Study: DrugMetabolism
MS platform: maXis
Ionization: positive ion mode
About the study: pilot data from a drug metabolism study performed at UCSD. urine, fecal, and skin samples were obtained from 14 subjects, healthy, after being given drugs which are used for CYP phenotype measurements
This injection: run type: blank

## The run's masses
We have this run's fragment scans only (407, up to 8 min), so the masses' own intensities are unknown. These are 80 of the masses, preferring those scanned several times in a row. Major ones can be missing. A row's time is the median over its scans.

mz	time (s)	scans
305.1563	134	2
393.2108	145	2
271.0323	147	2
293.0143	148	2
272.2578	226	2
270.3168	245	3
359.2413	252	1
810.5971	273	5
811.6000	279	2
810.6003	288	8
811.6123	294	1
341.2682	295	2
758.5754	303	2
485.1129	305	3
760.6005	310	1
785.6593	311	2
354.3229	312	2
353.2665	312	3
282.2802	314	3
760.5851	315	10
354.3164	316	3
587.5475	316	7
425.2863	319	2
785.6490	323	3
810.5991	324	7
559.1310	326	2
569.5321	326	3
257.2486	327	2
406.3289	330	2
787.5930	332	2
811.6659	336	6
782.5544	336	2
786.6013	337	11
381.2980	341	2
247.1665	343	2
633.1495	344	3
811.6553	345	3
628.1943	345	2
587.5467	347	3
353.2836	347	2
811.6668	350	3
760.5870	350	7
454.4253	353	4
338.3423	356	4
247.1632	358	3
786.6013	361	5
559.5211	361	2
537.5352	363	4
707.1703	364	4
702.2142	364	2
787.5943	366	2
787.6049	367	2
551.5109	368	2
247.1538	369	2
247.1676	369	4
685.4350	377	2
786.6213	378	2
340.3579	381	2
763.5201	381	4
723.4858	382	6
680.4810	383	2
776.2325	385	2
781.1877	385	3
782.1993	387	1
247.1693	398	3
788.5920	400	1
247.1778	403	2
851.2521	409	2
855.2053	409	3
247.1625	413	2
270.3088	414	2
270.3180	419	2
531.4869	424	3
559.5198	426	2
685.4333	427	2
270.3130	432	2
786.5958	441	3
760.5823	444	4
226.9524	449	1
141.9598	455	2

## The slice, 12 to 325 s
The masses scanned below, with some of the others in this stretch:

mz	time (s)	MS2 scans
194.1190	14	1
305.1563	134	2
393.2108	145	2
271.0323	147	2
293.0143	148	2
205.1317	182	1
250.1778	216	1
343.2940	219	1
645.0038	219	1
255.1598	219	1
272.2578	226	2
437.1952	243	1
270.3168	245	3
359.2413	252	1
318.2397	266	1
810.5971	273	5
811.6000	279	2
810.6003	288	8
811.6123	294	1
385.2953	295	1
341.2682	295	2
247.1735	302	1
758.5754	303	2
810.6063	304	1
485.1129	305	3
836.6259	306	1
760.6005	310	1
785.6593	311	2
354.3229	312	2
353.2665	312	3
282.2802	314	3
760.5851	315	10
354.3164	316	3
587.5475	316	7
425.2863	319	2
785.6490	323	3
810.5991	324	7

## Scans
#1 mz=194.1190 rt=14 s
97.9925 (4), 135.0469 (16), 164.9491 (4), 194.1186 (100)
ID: Tentative composition C11H16NO2+. This scan alone may not settle the call.

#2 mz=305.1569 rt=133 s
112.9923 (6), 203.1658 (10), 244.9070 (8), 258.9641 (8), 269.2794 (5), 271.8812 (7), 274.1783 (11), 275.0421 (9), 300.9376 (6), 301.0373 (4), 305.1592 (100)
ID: Tentative composition C12H26NaO7+. Another ion of the same compound would help confirm this.

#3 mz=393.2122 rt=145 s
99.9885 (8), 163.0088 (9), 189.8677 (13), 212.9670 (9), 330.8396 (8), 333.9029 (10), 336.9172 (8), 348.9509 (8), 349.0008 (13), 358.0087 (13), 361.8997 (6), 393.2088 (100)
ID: Tentative composition C16H34NaO9+. Another ion of the same compound would help confirm this.

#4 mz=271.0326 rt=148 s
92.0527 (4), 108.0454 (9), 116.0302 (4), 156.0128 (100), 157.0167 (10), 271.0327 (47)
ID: C9H10N4O2S2, seen as [M+H]+. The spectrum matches sulfamethizole, Cc1nnc(NS(=O)(=O)c2ccc(N)cc2)s1 (MSI level 2). Class: Benzene and substituted derivatives.

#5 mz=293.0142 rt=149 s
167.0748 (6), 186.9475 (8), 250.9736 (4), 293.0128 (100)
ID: Appears at about the same time as scan 4, and together they fit one molecule, C9H10N4O2S2, as [M+H]+ there and [M+Na]+ here. That would make the ion C9H10N4NaO2S2+.

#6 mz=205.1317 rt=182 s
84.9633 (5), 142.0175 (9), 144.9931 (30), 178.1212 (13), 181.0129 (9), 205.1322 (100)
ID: Composition C10H18N2NaO+; not identified further. This scan alone may not settle the call.

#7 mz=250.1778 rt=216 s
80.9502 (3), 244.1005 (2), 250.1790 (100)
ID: Tentative composition C15H24NO2+. This scan alone may not settle the call.

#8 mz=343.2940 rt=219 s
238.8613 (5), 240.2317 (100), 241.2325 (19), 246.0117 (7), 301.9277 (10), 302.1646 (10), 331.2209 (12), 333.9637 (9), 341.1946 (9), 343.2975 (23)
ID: Tentative composition C19H39N2O3+. Confidence 0.75.
Peaks: 240.2317 C15H30NO+; 343.2975 C19H39N2O3+ (precursor)

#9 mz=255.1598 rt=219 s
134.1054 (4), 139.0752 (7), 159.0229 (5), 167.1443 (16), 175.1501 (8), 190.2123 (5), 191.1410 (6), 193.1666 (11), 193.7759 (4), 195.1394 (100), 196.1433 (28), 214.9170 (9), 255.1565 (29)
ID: Tentative composition C14H23O4+. This scan alone may not settle the call.

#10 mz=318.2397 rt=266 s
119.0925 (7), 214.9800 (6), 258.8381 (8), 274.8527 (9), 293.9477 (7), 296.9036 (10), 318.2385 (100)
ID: Tentative composition C20H32NO2+. This scan alone may not settle the call.

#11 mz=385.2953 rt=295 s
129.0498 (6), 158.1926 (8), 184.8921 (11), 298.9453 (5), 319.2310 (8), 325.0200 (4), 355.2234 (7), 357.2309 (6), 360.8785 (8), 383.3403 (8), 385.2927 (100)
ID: Tentative composition C20H42NaO5+. Another ion of the same compound would help confirm this.

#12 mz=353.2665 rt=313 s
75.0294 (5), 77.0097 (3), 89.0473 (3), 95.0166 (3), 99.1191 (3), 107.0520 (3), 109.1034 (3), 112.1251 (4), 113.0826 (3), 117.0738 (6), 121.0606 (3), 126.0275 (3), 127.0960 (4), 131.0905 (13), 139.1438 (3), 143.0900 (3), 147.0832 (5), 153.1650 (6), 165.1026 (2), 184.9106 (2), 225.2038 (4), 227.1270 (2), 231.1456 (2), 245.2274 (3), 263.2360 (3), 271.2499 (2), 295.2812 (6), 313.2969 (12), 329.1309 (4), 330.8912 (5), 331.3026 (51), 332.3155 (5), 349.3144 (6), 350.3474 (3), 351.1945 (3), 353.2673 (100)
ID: Tentative composition C19H38NaO4+. Another ion of the same compound would help confirm this.

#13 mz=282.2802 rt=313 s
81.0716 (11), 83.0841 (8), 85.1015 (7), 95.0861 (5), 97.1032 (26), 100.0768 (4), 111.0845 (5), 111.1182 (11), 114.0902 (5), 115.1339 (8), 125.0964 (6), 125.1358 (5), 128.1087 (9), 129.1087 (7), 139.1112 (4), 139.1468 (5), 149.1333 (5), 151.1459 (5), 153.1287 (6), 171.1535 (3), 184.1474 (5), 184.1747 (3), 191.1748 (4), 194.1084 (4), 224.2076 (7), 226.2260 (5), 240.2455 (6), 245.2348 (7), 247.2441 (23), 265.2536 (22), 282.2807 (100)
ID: Composition C18H36NO+; not identified further.

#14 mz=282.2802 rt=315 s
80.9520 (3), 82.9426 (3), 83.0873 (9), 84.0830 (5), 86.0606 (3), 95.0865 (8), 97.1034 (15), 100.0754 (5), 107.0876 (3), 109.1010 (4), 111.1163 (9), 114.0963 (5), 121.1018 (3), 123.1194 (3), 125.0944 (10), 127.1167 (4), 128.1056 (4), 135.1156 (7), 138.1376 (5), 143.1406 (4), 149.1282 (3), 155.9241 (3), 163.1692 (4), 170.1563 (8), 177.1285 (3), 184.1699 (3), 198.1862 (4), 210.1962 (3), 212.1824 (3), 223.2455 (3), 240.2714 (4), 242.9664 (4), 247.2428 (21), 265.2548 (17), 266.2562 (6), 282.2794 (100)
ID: C18H36NO+; most likely C18H35NO as [M+H]+. No structure assigned.

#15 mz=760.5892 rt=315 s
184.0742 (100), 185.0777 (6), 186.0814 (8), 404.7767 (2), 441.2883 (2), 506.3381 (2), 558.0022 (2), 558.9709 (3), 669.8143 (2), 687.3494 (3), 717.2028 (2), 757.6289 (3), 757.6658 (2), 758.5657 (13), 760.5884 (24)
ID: Tentative composition C42H83NO8P+. Confidence 0.74. Likely class: Glycerophospholipids.

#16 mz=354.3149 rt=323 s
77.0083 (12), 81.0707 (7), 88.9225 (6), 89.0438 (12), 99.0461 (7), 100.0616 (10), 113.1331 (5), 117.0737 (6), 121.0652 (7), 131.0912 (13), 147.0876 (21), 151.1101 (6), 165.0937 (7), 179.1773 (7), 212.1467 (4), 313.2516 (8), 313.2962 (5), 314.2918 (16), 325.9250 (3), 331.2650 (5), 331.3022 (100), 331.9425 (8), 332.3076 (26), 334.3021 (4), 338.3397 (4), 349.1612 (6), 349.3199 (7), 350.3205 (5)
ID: Tentative composition C23H41NNa+. Another ion of the same compound would help confirm this. Some main peaks are unassigned, so the spectrum may be mixed.

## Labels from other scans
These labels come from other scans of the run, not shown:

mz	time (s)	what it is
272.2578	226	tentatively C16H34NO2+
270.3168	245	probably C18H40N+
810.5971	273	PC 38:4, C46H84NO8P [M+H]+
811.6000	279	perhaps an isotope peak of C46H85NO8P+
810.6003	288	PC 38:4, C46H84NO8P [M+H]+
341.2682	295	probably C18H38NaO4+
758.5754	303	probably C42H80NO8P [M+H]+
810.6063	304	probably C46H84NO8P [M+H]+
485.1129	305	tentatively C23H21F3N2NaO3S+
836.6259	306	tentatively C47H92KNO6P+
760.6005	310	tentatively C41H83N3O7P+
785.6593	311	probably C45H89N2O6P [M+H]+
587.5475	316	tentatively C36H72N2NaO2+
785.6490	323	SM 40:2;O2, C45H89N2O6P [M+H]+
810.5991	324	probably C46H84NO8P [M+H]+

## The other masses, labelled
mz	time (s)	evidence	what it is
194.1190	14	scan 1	tentatively C11H16NO2+
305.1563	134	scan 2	tentatively C12H26NaO7+
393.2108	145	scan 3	tentatively C16H34NaO9+
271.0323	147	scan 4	putatively sulfamethizole, C9H10N4O2S2 [M+H]+, often an added standard
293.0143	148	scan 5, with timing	probably [M+Na]+ of the molecule that gives 271.0323 (putatively sulfamethizole), often an added standard
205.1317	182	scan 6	probably C10H18N2NaO+
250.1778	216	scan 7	tentatively C15H24NO2+
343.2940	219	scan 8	tentatively C19H39N2O3+
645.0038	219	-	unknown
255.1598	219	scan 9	tentatively C14H23O4+
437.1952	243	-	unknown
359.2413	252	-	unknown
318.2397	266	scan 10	tentatively C20H32NO2+
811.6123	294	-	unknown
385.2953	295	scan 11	tentatively C20H42NaO5+
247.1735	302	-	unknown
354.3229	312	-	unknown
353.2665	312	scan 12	tentatively C19H38NaO4+
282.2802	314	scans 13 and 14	probably C18H35NO [M+H]+
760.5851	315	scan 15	tentatively C42H83NO8P+
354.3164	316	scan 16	tentatively C23H41NNa+ (the spectrum may be mixed)
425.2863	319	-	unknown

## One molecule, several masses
- At 147 s, 2 masses probably come from one molecule, putatively sulfamethizole (C9H10N4O2S2), often an added standard: 271.0323 [M+H]+ and 293.0143 [M+Na]+.